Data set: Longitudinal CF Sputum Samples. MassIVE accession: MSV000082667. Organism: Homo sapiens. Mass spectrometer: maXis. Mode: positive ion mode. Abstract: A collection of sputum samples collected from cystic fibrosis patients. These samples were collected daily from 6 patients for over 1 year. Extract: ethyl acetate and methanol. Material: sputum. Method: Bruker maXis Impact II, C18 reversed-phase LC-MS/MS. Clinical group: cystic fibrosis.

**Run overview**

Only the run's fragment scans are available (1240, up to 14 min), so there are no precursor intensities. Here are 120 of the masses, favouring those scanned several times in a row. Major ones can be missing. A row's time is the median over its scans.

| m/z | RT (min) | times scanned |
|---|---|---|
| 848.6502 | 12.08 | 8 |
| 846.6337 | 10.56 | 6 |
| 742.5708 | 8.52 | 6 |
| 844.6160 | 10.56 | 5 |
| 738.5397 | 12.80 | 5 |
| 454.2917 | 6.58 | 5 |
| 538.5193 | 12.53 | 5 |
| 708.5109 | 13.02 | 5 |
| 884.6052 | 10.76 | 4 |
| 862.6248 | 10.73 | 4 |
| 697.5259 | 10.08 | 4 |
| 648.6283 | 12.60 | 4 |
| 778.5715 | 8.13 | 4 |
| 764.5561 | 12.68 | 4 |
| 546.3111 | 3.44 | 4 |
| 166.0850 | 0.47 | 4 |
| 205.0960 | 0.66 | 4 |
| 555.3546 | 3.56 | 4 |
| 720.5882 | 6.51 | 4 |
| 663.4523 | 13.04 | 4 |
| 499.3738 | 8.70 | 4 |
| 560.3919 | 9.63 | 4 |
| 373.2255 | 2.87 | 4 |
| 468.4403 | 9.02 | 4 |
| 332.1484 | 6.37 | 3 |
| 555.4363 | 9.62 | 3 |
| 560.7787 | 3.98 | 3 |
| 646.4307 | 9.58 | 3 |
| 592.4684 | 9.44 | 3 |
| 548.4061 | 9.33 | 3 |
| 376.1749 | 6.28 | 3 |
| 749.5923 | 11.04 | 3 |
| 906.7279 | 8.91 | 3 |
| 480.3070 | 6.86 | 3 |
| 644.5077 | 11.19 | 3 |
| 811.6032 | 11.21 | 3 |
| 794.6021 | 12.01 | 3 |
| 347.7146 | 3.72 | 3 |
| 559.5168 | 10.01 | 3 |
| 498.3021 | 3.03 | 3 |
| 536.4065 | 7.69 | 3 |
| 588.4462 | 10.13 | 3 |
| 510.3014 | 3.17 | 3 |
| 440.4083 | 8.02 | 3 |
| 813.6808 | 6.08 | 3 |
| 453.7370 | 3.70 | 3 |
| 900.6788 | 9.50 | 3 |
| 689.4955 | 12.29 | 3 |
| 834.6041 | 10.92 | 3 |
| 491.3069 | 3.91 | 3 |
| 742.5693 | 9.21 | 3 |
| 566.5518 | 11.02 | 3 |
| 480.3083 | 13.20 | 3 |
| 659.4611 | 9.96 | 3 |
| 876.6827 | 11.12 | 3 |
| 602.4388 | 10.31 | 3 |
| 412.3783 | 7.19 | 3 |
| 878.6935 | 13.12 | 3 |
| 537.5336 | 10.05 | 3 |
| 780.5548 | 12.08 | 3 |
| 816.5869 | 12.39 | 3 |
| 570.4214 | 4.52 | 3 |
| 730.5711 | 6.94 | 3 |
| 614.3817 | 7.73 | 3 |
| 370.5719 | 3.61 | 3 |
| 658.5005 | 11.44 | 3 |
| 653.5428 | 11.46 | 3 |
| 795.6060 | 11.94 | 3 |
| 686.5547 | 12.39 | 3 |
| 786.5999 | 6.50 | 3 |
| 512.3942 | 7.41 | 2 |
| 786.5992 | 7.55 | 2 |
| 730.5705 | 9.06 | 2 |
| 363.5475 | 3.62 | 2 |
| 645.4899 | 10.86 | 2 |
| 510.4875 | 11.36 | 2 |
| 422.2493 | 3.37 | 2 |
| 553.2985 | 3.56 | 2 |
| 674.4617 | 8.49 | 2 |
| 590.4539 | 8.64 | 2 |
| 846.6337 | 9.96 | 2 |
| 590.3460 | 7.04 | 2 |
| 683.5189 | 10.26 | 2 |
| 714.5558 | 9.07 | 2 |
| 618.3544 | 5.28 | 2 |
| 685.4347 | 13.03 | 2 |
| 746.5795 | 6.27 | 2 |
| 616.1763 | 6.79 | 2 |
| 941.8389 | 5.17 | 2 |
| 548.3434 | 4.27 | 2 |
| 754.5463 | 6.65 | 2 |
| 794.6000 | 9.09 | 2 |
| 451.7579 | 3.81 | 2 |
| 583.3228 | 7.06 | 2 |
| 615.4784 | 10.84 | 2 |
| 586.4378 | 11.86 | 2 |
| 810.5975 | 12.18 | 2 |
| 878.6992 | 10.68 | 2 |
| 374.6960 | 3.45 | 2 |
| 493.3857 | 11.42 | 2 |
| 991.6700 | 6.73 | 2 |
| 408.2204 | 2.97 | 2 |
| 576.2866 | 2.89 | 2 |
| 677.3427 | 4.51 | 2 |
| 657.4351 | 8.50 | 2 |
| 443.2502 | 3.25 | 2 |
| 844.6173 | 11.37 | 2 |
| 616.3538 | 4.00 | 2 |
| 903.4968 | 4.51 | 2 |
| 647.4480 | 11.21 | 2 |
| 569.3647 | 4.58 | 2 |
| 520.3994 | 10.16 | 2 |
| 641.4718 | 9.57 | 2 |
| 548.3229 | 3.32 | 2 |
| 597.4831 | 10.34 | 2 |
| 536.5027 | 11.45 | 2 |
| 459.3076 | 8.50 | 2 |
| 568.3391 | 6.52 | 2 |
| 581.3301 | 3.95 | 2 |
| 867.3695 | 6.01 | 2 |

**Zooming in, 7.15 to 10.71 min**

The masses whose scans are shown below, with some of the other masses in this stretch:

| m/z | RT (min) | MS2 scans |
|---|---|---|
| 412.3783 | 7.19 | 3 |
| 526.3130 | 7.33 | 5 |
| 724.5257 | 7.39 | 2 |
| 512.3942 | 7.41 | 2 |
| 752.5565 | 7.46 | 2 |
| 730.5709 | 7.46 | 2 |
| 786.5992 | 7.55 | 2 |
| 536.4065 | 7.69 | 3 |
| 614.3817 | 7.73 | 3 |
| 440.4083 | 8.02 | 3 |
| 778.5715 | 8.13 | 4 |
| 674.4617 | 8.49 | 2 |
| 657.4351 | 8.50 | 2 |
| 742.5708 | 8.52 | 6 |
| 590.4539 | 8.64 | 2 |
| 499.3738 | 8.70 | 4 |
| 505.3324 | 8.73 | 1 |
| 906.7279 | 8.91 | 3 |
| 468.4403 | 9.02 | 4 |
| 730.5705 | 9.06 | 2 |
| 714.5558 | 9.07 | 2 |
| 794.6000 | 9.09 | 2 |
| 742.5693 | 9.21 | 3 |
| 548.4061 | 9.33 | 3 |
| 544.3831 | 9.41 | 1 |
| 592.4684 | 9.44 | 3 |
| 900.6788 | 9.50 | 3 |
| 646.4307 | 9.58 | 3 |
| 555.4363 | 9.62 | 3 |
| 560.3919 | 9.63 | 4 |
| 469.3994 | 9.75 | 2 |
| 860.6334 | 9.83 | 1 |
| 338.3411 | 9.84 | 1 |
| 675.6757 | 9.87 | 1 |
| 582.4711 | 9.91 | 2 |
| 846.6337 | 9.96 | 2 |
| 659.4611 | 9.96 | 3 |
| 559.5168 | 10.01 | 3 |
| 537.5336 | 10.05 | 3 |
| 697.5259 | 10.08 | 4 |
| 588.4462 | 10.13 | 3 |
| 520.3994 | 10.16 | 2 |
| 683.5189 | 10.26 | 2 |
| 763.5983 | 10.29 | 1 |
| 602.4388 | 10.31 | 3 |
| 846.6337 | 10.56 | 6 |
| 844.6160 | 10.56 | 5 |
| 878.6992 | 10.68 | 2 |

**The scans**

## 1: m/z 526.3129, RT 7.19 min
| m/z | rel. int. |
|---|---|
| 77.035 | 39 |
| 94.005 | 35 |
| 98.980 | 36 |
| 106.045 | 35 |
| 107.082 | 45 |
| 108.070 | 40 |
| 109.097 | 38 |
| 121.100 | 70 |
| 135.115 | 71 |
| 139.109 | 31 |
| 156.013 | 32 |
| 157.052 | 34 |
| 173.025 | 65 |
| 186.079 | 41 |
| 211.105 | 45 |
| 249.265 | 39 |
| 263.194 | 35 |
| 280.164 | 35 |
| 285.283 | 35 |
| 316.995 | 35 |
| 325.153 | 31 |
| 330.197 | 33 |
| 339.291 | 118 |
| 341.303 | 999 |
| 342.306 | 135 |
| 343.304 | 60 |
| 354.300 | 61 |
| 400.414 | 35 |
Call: Ion formula C24H49NO9P+; adduct and structure open. Class: Glycerophospholipids.

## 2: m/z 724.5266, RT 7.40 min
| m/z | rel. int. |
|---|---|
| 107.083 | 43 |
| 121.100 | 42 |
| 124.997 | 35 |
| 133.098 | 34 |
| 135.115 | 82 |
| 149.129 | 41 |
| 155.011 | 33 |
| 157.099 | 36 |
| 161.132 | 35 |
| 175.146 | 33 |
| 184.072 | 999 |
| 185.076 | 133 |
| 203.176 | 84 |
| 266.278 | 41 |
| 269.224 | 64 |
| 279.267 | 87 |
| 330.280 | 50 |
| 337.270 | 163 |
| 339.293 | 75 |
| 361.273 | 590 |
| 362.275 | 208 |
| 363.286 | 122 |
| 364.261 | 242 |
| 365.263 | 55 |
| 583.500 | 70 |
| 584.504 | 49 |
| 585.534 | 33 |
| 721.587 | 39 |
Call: Ion formula C41H75NO7P+; adduct and structure open. Class: Glycerophospholipids.

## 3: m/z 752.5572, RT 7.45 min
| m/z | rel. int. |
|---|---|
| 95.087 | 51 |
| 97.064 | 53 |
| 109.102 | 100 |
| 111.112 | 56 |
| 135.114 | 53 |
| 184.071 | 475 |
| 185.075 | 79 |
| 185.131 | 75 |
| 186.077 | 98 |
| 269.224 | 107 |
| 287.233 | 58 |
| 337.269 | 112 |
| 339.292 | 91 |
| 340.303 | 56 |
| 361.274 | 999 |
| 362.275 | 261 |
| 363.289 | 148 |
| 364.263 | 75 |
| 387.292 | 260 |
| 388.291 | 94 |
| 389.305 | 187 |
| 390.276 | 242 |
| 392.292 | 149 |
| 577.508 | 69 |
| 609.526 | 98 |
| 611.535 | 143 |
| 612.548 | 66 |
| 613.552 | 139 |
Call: Ion formula C41H80NNaO7P+; adduct and structure open. Class: Glycerophospholipids. Another ion of the same compound would help confirm this.

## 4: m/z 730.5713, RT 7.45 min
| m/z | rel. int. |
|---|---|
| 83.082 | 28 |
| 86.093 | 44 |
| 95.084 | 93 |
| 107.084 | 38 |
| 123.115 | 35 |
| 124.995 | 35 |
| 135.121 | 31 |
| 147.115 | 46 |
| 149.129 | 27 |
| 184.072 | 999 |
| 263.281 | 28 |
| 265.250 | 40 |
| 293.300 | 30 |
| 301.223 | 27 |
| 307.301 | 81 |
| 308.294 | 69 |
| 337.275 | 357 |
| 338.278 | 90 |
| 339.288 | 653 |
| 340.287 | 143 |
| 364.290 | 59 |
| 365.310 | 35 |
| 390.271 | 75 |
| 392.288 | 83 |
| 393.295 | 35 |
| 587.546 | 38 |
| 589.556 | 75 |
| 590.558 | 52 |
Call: Ion formula C41H81NO7P+; adduct and structure open. Class: Glycerophospholipids.

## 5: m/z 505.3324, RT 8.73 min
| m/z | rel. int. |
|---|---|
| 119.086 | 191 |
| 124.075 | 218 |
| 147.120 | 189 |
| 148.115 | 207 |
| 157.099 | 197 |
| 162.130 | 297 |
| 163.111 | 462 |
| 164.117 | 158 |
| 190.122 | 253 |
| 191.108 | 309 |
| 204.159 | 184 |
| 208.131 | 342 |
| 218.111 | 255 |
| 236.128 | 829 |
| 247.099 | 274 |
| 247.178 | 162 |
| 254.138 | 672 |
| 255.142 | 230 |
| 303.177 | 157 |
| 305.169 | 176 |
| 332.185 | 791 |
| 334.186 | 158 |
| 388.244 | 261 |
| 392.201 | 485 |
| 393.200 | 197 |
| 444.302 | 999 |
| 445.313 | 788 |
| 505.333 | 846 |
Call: Low-mass fragments fit 163.111 C11H15O+, 124.075 C7H10NO+.

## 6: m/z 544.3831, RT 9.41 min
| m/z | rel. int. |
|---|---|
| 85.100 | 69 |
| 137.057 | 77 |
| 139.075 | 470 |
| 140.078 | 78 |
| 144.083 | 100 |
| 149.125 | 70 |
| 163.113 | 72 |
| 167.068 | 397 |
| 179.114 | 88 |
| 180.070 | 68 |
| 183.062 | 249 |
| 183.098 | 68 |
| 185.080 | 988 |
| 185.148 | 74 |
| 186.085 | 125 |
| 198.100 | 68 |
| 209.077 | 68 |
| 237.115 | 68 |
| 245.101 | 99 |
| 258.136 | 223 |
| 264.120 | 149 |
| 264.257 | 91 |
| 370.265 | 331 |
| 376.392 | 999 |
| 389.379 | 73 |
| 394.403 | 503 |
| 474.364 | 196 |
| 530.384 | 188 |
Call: Low-mass fragments fit 139.075 C8H11O2+, 85.100 C6H13+.

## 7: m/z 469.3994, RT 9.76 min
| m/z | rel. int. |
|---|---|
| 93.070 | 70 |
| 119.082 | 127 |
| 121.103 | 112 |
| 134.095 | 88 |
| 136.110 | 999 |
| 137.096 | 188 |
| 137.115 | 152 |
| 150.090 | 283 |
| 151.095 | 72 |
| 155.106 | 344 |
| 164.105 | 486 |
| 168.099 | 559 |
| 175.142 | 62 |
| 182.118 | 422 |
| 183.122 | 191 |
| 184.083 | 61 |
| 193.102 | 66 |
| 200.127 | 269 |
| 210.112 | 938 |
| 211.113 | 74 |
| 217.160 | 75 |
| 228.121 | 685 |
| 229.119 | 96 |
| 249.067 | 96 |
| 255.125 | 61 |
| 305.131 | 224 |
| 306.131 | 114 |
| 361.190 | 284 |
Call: Candidate ion formulas, none certain: C27H53N2O4+, score 0.50. If right, neutral C27H52N2O4, [M+H]+. Low-mass fragments fit 155.106 C9H15O2+, 136.110 C9H14N+, 134.095 C9H12N+, 93.070 C7H9+.

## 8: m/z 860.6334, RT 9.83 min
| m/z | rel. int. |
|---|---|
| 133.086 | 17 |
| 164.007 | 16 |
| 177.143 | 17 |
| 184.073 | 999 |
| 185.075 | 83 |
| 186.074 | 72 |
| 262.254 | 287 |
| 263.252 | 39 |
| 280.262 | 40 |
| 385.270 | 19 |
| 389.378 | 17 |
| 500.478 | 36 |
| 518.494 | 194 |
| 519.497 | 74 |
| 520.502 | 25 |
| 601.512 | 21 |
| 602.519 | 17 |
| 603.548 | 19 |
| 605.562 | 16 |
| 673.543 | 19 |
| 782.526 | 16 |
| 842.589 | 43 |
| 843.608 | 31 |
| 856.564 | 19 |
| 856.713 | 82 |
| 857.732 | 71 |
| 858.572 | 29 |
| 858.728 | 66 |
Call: Tentatively the lipid PS 41:1 (C47H90NO10P, [M+H]+).

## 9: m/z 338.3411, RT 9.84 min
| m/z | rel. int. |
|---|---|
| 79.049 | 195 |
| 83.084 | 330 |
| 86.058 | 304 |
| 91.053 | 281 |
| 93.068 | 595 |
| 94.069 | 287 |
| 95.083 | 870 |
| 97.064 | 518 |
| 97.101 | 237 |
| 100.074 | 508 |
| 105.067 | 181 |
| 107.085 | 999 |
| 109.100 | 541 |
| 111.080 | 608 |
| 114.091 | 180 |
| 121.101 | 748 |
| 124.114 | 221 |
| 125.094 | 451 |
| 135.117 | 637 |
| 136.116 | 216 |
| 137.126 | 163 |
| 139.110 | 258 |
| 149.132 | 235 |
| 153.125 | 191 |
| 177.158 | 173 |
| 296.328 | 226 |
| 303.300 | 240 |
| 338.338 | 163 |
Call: Ion formula C22H44NO+; adduct and structure open. This scan alone may not settle the call. Much of the strong signal is not assigned to this ion.

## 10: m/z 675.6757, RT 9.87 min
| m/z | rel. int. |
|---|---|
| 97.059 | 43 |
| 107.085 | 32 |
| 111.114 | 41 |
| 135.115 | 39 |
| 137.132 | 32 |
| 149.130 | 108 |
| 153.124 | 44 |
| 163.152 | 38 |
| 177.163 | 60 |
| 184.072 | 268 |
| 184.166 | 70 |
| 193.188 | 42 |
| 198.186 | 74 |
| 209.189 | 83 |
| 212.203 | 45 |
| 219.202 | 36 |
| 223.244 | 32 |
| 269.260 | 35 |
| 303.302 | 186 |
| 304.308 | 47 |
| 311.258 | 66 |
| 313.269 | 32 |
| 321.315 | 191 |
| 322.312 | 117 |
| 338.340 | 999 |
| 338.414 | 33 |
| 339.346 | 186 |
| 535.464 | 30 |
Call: Tentative composition C44H87N2O2+.

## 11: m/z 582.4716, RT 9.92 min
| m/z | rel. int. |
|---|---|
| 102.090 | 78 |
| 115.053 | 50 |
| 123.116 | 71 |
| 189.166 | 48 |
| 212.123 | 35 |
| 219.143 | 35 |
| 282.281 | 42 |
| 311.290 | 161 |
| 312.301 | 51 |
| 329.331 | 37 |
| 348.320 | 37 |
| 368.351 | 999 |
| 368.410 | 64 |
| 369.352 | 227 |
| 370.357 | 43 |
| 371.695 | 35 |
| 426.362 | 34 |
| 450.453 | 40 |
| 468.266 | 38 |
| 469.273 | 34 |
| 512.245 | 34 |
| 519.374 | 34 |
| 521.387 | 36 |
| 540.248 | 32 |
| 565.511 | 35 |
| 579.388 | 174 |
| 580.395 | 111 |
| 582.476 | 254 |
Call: Tentative composition C34H64NO6+. This scan alone may not settle the call.

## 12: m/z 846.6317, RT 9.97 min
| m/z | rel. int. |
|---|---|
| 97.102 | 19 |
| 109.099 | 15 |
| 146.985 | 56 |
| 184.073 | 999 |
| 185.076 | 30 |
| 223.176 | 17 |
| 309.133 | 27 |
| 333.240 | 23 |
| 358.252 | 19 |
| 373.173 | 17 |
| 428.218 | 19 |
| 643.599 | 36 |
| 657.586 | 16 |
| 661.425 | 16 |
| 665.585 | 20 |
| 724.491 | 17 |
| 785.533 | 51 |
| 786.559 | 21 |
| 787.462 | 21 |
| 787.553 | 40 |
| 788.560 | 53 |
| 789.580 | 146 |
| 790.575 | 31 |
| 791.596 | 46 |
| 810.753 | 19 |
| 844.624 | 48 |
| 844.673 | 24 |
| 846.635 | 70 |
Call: Tentative composition C50H89NO7P+. This scan alone may not settle the call.

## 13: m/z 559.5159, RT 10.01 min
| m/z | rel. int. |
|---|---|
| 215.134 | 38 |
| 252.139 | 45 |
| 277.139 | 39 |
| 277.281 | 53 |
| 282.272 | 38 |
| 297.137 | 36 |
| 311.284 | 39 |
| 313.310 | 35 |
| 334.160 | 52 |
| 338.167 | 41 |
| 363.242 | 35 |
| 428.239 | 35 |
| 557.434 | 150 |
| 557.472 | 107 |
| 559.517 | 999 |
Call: Ion formula C34H68N2NaO2+; adduct and structure open. Another ion of the same compound would help confirm this.

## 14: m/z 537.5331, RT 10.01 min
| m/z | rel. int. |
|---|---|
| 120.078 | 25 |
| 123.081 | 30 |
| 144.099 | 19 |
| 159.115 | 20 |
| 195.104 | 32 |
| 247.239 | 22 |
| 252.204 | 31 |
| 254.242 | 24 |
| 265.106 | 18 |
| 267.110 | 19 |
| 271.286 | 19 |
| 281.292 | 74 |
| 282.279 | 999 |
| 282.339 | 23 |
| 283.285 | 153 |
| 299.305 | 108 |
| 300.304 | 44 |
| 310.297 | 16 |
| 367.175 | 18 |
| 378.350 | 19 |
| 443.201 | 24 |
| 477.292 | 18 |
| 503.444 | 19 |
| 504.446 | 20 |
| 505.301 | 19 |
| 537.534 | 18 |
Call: Ion formula C34H69N2O2+; adduct and structure open. This scan alone may not settle the call.

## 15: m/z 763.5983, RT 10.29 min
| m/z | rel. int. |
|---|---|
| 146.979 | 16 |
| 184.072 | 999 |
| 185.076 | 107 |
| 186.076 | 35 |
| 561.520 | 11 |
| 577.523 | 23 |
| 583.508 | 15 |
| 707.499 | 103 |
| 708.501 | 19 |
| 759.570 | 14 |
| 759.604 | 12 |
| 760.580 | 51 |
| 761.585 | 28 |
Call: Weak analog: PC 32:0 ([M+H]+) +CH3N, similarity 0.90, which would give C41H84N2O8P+.

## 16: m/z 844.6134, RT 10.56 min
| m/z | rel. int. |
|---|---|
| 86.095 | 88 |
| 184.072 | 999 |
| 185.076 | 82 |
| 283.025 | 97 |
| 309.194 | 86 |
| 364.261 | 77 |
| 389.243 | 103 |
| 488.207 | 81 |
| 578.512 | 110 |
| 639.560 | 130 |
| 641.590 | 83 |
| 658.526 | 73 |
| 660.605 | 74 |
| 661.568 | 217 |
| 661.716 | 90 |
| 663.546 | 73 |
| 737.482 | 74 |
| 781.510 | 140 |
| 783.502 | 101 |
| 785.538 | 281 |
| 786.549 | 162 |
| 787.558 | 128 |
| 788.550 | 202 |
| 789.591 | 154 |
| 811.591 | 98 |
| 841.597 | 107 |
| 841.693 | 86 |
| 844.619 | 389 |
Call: Tentative composition C48H88NNaO7P+. This scan alone may not settle the call.

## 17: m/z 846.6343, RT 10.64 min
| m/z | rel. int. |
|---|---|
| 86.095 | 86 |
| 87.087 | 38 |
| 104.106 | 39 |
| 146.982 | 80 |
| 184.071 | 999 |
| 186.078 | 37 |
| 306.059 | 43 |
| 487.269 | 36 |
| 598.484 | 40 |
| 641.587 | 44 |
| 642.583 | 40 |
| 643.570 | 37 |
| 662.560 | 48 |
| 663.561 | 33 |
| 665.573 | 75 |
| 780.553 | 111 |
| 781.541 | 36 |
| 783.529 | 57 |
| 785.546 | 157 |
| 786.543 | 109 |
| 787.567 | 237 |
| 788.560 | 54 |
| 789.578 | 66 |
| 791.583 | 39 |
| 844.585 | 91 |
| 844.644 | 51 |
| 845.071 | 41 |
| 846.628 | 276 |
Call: Tentative composition C50H89NO7P+.

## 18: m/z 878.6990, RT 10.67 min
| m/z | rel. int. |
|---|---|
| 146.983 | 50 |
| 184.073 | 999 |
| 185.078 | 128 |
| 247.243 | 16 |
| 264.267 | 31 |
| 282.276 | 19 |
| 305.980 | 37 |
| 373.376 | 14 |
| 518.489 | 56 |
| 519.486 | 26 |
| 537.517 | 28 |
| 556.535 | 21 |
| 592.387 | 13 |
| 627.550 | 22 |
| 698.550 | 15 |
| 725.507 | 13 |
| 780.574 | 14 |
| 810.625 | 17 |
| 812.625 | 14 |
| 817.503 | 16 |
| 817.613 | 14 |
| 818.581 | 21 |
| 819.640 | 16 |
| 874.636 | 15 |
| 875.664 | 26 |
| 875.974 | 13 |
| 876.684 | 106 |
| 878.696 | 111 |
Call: C52H97NO7P+; most likely C52H96NO7P as [M+H]+. No structure assigned.

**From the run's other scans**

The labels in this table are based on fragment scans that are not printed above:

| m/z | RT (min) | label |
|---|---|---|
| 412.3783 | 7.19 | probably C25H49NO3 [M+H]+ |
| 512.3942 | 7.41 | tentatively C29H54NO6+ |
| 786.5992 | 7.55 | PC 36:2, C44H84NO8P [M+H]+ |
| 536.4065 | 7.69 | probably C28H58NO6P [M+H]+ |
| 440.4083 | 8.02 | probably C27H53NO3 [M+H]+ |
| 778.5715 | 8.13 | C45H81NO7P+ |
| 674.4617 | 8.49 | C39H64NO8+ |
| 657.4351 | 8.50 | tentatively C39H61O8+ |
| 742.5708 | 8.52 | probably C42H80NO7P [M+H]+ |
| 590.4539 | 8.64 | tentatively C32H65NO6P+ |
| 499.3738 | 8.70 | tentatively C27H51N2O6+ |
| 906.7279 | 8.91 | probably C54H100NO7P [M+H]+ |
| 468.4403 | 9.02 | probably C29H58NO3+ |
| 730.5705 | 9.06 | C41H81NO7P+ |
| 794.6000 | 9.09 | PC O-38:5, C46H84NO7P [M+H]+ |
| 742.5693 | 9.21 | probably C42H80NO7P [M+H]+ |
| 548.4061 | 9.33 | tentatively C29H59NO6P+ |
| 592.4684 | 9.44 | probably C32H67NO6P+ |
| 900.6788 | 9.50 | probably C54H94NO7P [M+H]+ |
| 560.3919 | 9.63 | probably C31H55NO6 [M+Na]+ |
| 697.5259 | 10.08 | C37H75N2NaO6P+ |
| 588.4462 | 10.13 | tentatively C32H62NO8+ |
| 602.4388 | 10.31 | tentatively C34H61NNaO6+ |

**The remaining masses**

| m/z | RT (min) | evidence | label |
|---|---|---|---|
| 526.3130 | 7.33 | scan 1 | C24H49NO9P+ |
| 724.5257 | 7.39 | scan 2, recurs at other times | C41H75NO7P+ (perhaps background, or a peak's tail) |
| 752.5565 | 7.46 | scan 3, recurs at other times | probably C41H80NNaO7P+ (perhaps background, or a peak's tail) |
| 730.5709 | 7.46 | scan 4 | C41H81NO7P+ |
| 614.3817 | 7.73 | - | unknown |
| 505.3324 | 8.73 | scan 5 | unknown |
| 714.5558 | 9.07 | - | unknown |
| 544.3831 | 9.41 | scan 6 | unknown |
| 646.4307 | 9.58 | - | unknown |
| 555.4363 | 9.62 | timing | probably [M+NH4]+ of the molecule that gives 560.3919 (C31H55NO6) |
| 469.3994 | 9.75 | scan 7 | unknown |
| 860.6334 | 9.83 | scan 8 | tentatively PS 41:1, C47H90NO10P [M+H]+ |
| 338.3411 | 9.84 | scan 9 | probably C22H44NO+ (the spectrum may be mixed) |
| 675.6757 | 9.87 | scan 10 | tentatively C44H87N2O2+ |
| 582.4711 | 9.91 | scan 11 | tentatively C34H64NO6+ |
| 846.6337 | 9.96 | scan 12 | tentatively C50H89NO7P+ |
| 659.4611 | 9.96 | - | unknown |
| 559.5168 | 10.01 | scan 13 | probably C34H68N2NaO2+ |
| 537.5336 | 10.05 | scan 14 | probably C34H69N2O2+ |
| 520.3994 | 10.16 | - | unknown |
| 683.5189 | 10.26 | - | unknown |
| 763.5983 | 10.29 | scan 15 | unknown |
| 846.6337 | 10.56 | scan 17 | tentatively C50H89NO7P+ |
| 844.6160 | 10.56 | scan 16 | tentatively C48H88NNaO7P+ |
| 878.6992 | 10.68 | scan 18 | probably C52H96NO7P [M+H]+ |

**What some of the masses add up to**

- At 9.63 min, 2 masses probably come from one molecule, C31H55NO6: 560.3919 [M+Na]+ and 555.4363 [M+NH4]+.